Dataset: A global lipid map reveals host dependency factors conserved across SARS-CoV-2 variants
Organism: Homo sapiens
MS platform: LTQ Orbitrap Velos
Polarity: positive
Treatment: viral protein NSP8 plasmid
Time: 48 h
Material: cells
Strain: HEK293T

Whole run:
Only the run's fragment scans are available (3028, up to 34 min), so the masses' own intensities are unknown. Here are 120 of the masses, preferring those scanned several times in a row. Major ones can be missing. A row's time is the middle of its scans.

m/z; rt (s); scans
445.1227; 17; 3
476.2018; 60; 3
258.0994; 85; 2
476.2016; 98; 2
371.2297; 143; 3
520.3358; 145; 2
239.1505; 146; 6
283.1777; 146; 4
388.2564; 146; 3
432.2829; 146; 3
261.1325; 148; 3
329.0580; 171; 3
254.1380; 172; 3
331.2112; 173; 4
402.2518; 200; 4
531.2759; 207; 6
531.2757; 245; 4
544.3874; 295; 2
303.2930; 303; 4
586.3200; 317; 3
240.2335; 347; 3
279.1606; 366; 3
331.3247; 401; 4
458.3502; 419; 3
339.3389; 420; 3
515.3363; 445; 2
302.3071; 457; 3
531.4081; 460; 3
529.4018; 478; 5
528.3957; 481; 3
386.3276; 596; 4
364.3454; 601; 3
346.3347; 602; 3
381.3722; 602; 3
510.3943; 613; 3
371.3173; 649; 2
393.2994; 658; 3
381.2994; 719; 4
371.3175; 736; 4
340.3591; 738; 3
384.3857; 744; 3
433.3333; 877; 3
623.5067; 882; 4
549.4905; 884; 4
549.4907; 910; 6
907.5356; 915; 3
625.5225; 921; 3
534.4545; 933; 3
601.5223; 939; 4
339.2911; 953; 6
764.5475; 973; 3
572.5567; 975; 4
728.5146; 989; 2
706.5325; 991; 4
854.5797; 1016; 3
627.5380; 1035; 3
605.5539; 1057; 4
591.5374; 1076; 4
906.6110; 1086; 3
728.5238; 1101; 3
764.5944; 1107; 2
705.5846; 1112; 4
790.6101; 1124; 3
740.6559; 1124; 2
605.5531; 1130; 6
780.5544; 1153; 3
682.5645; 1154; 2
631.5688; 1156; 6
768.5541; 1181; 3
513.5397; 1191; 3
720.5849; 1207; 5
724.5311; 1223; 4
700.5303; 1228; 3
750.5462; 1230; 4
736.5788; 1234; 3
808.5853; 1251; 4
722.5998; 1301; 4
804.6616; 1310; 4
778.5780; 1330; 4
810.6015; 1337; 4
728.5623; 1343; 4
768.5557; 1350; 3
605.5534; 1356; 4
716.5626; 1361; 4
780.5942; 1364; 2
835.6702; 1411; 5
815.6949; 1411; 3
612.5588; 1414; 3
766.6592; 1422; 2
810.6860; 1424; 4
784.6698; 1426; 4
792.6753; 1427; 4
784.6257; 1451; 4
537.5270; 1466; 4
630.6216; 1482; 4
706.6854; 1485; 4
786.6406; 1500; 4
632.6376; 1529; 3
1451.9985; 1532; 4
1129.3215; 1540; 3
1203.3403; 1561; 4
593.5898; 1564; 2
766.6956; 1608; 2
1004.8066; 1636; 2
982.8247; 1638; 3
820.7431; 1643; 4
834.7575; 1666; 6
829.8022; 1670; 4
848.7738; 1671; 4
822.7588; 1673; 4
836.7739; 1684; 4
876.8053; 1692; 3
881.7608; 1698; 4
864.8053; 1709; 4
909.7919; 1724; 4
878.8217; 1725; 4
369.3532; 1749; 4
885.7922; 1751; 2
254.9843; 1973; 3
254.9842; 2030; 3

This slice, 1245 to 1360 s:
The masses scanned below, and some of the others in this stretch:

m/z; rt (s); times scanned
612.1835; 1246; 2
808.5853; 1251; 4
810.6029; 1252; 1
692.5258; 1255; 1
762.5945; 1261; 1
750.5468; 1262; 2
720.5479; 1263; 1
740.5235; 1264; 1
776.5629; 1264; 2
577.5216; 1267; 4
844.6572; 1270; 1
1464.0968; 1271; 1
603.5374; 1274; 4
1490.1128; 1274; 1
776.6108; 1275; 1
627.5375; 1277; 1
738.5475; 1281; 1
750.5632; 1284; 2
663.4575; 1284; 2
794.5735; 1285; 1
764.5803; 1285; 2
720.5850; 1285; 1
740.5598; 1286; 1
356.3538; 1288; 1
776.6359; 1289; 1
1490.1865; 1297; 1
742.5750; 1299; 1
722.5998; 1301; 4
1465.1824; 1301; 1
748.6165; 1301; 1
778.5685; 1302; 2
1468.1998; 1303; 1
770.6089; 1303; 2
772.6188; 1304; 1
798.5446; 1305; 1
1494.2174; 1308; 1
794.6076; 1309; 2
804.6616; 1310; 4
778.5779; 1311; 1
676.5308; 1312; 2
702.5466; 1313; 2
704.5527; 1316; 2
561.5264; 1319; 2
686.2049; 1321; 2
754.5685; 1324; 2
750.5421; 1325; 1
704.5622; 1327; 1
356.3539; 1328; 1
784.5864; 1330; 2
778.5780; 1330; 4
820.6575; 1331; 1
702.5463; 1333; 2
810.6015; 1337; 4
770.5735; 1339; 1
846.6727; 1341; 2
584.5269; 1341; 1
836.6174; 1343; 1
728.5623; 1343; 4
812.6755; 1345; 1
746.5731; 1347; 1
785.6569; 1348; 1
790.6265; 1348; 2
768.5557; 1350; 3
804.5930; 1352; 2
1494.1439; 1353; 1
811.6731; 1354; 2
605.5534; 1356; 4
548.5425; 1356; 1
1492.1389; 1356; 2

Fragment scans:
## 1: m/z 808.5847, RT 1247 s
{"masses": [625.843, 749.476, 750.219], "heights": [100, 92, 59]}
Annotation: Tentative composition C44H84NNaO8P+. A better scan would help confirm this. Some main peaks are unassigned, so the spectrum may be mixed.

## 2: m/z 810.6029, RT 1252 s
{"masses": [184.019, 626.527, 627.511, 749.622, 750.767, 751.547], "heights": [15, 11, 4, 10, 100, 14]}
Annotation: Tentative composition C46H85NO8P+. A better scan would help confirm this. Some main peaks are unassigned, so the spectrum may be mixed.

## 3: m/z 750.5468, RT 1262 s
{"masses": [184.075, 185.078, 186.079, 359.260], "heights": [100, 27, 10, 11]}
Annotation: Tentative composition C43H77NO7P+. Confidence 0.82. Likely class: Glycerophospholipids.
Peak formulas, by exact mass:
- 359.260 C23H35O3+
- 184.075 C5H15NO4P+

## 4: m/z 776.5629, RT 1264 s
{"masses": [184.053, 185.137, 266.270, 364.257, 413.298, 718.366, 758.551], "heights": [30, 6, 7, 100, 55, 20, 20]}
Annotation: Tentative composition C45H79NO7P+. A better scan would help confirm this.

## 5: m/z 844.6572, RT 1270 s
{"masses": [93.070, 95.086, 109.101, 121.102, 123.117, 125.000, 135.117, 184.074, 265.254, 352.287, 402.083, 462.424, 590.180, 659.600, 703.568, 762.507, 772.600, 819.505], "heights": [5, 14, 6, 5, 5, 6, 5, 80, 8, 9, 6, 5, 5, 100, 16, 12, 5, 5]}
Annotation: Small ions: 135.117 C10H15+, 123.117 C9H15+, 121.102 C9H13+, 109.101 C8H13+, 95.086 C7H11+, 93.070 C7H9+.

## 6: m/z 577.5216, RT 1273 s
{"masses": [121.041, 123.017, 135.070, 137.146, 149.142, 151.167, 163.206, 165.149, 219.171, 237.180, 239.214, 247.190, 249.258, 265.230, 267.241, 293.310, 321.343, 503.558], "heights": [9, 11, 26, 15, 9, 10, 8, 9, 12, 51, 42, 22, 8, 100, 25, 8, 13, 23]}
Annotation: Composition C37H69O4+; not identified further. A better scan would help confirm this. Some main peaks are unassigned, so the spectrum may be mixed.

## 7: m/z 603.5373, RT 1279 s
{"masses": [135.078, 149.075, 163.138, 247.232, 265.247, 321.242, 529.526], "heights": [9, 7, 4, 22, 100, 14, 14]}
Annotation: Tentative composition C39H71O4+. Some main peaks are unassigned, so the spectrum may be mixed.

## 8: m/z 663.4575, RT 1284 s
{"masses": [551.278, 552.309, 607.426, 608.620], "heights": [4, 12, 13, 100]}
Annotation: Composition C42H64O4P+; not identified further. A better scan would help confirm this. Some main peaks are unassigned, so the spectrum may be mixed.

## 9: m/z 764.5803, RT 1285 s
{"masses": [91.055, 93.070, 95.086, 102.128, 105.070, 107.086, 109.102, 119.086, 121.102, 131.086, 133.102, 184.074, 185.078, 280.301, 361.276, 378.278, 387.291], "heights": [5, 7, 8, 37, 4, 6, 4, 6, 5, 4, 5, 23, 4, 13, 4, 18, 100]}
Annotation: Small ions: 133.102 C10H13+, 119.086 C9H11+, 107.086 C8H11+, 102.128 C6H16N+, 95.086 C7H11+, 93.070 C7H9+.

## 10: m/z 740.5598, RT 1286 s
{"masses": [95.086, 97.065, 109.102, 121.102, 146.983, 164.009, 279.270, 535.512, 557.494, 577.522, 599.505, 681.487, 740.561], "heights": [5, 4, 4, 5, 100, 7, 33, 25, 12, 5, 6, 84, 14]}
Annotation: Ion C40H80NNaO7P+, likely [M+Na]+ of C40H80NO7P; structure open. Confidence 0.88. Likely class: Glycerophospholipids.
Peak formulas, by exact mass:
- 740.561 precursor
- 681.487 C37H71NaO7P+ (C3H9N lost)
- 577.522 C37H69O4+
- 557.494 C35H66NaO3+
- 535.512 C35H67O3+
- 279.270 C19H35O+
- 164.009 C2H8NNaO4P+
- 146.983 C2H5NaO4P+
- 121.102 C9H13+
- 109.102 C8H13+
- 97.065 C6H9O+
- 95.086 C7H11+

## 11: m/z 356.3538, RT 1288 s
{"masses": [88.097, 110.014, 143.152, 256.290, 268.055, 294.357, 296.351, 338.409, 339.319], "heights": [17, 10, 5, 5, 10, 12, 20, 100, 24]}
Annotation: Tentative composition C22H46NO2+. Some main peaks are unassigned, so the spectrum may be mixed.

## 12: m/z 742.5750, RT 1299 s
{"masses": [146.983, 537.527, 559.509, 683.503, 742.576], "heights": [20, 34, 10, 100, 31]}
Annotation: Ion C40H82NNaO7P+, likely [M+Na]+ of C40H82NO7P; structure open. Confidence 0.95. Likely class: Glycerophospholipids.
Peak formulas, by exact mass:
- 742.576 precursor
- 683.503 C37H73NaO7P+ (C3H9N lost)
- 559.509 C35H68NaO3+
- 537.527 C35H69O3+
- 146.983 C2H5NaO4P+

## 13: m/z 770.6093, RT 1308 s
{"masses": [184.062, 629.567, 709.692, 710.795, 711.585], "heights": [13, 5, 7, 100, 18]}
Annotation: Tentative composition C42H86NNaO7P+. A better scan would help confirm this. Some main peaks are unassigned, so the spectrum may be mixed.

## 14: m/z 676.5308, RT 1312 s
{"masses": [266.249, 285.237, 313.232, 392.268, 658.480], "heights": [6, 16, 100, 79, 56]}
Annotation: Tentative composition C37H75NO7P+.

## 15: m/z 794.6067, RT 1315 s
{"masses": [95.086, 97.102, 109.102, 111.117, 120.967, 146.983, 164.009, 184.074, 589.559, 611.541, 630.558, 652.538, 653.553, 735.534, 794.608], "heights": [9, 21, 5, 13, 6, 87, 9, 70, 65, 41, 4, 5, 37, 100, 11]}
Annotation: A weak lead: PC O-36:2, C44H86NO7P, [M+Na]+. Confidence 0.64.
Peak formulas, by exact mass:
- 794.608 precursor
- 735.534 C41H77NaO7P+ (C3H9N lost)
- 611.541 C39H72NaO3+
- 589.559 C39H73O3+
- 164.009 C2H8NNaO4P+
- 146.983 C2H5NaO4P+
- 111.117 C8H15+
- 109.102 C8H13+
- 97.102 C7H13+
- 95.086 C7H11+

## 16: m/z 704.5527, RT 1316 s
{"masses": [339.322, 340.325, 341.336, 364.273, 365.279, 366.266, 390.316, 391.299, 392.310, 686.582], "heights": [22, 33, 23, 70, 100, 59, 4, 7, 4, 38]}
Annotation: Tentative composition C39H77NO7P+. The selected precursor is its M+2 isotope peak.

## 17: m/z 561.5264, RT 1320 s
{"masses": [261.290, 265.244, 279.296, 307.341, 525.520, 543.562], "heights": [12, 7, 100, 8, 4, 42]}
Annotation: Tentative composition C37H69O3+. A better scan would help confirm this. Some main peaks are unassigned, so the spectrum may be mixed.

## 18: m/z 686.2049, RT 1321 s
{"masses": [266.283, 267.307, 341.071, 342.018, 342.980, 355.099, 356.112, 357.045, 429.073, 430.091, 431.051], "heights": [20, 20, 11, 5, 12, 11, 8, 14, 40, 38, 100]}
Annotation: Likely siloxane background ion. A better scan would help confirm this. Confidence 0.93.

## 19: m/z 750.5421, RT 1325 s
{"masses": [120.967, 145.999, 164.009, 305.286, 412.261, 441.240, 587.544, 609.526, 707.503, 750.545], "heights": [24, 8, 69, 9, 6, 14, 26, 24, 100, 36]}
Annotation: A weak lead: PE O-36:3, C41H78NO7P, [M+Na]+. Another ion of the same compound would help confirm this. Confidence 0.58.
Peak formulas, by exact mass:
- 750.545 precursor
- 707.503 C39H73NaO7P+ (C2H5N lost)
- 587.544 C39H71O3+
- 441.240 C21H39NaO6P+
- 412.261 C20H40NNaO4P+
- 305.286 C21H37O+
- 164.009 C2H8NNaO4P+
- 145.999 C2H6NNaO3P+

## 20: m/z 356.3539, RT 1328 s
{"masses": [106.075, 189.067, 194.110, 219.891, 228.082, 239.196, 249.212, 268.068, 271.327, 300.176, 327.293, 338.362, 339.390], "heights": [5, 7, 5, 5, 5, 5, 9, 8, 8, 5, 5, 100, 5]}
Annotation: Tentative composition C22H46NO2+. Some main peaks are unassigned, so the spectrum may be mixed.

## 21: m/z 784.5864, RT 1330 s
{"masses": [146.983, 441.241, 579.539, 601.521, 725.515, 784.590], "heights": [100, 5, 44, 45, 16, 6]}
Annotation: Tentative composition C42H84NNaO8P+. Confidence 0.63. Likely class: Glycerophospholipids.
Peak formulas, by exact mass:
- 784.590 precursor
- 725.515 C39H75NaO8P+ (C3H9N lost)
- 579.539 C37H71O4+
- 441.241 C21H39NaO6P+
- 146.983 C2H5NaO4P+

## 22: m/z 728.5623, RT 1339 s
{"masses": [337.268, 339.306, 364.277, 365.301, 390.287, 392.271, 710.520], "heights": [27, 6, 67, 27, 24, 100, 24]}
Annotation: Tentative composition C41H79NO7P+. Confidence 0.82. Likely class: Glycerophospholipids.
Peak formulas, by exact mass:
- 339.306 C25H39+

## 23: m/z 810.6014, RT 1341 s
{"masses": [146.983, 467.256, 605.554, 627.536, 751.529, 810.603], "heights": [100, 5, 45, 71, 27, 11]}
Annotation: Tentative composition C44H86NNaO8P+. A better scan would help confirm this. Confidence 0.90.
Peak formulas, by exact mass:
- 810.603 precursor
- 751.529 C41H77NaO8P+ (C3H9N lost)
- 627.536 C39H72NaO4+
- 605.554 C39H73O4+
- 467.256 C23H41NaO6P+
- 146.983 C2H5NaO4P+

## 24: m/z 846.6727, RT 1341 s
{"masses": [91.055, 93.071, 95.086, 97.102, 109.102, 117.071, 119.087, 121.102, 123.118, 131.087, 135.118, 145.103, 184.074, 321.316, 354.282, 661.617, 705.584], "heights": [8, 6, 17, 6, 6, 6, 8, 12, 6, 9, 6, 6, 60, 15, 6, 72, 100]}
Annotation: Small ions: 135.118 C10H15+, 121.102 C9H13+, 119.087 C9H11+, 117.071 C9H9+, 109.102 C8H13+, 97.102 C7H13+, 95.086 C7H11+, 93.071 C7H9+, 91.055 C7H7+.

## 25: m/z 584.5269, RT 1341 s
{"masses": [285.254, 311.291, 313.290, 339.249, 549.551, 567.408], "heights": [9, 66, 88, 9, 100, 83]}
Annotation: Tentative composition C35H70NO5+. A better scan would help confirm this. Some main peaks are unassigned, so the spectrum may be mixed.

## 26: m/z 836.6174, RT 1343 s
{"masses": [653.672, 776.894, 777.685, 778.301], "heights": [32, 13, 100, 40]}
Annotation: Tentative composition C46H88NNaO8P+. A better scan would help confirm this. Some main peaks are unassigned, so the spectrum may be mixed.

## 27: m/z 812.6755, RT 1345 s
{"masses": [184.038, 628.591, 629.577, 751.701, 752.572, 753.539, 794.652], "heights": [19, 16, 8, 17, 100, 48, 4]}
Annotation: Tentative composition C47H92N2O6P+. The selected precursor is its M+1 isotope peak.

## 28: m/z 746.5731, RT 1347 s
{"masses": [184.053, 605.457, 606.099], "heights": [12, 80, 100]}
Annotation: Tentative composition C41H81NO8P+. Some main peaks are unassigned, so the spectrum may be mixed.

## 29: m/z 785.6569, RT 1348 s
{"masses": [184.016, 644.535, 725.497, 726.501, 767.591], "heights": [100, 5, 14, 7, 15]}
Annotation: Ion C45H90N2O6P+, likely [M+H]+ of C45H89N2O6P; structure open. Confidence 0.74.
Peak formulas, by exact mass:
- 184.016 C7H7NO3P+

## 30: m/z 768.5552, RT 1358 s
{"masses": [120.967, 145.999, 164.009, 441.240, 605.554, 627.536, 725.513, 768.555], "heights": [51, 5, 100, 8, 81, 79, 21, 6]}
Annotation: [M+Na]+ of PE 36:1, C41H80NO8P. Confidence 0.97.
Peak formulas, by exact mass:
- 768.555 precursor
- 725.513 C39H75NaO8P+ (C2H5N lost)
- 627.536 C39H72NaO4+
- 605.554 C39H73O4+
- 441.240 C21H39NaO6P+
- 164.009 C2H8NNaO4P+
- 145.999 C2H6NNaO3P+

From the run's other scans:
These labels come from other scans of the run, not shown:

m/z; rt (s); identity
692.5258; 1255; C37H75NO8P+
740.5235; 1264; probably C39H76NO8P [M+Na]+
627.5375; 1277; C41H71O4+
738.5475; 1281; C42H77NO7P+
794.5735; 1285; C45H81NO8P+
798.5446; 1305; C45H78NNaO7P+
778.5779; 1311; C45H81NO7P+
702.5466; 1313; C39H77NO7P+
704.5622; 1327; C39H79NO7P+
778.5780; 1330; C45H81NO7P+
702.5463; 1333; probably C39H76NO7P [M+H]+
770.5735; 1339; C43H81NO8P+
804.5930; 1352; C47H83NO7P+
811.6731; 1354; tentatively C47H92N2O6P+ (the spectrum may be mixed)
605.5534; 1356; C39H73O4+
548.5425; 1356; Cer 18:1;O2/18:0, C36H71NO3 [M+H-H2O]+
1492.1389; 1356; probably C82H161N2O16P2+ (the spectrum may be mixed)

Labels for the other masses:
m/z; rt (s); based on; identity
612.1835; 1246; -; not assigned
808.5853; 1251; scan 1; tentatively C44H84NNaO8P+ (the spectrum may be mixed)
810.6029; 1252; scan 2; tentatively C46H85NO8P+ (the spectrum may be mixed)
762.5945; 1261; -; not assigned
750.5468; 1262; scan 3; tentatively C43H77NO7P+
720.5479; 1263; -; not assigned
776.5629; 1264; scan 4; tentatively C45H79NO7P+
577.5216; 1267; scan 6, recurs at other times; probably C37H69O4+ (the spectrum may be mixed) (perhaps background, or a peak's tail)
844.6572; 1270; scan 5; not assigned
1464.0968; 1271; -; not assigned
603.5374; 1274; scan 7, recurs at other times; tentatively C39H71O4+ (the spectrum may be mixed) (perhaps background, or a peak's tail)
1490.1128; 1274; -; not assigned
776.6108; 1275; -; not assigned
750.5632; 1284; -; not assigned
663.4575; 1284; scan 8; probably C42H64O4P+ (the spectrum may be mixed)
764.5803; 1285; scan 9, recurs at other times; not assigned (perhaps background, or a peak's tail)
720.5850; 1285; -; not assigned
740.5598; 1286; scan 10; probably C40H80NO7P [M+Na]+
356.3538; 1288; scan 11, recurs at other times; tentatively C22H46NO2+ (the spectrum may be mixed) (perhaps background, or a peak's tail)
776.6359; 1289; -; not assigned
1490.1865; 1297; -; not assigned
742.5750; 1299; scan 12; probably C40H82NO7P [M+Na]+
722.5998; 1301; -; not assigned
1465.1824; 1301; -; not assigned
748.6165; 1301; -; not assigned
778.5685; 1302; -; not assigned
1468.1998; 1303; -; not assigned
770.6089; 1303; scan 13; tentatively C42H86NNaO7P+ (the spectrum may be mixed)
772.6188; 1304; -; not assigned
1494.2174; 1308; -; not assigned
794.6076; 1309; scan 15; tentatively PC O-36:2, C44H86NO7P [M+Na]+
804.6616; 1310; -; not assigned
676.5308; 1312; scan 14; tentatively C37H75NO7P+
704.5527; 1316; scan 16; perhaps an isotope peak of C39H77NO7P+
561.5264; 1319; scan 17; tentatively C37H69O3+ (the spectrum may be mixed)
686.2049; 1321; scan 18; probably a siloxane background ion
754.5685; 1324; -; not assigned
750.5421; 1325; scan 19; tentatively PE O-36:3, C41H78NO7P [M+Na]+
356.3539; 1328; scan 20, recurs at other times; tentatively C22H46NO2+ (the spectrum may be mixed) (perhaps background, or a peak's tail)
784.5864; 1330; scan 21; tentatively C42H84NNaO8P+
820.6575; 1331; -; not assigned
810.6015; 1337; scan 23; tentatively C44H86NNaO8P+
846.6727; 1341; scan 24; not assigned
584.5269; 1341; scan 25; tentatively C35H70NO5+ (the spectrum may be mixed)
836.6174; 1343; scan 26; tentatively C46H88NNaO8P+ (the spectrum may be mixed)
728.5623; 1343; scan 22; tentatively C41H79NO7P+
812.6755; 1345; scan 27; perhaps an isotope peak of C47H92N2O6P+
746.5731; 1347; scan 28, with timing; probably [M+H]+ of the molecule that gives 768.5557 (PE 36:1)
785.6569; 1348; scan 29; probably C45H89N2O6P [M+H]+
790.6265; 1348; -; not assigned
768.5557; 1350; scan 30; PE 36:1, C41H80NO8P [M+Na]+
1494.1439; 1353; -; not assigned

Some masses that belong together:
- At 1350 s, 2 masses probably come from one molecule, PE 36:1 (C41H80NO8P): 768.5557 [M+Na]+ and 746.5731 [M+H]+.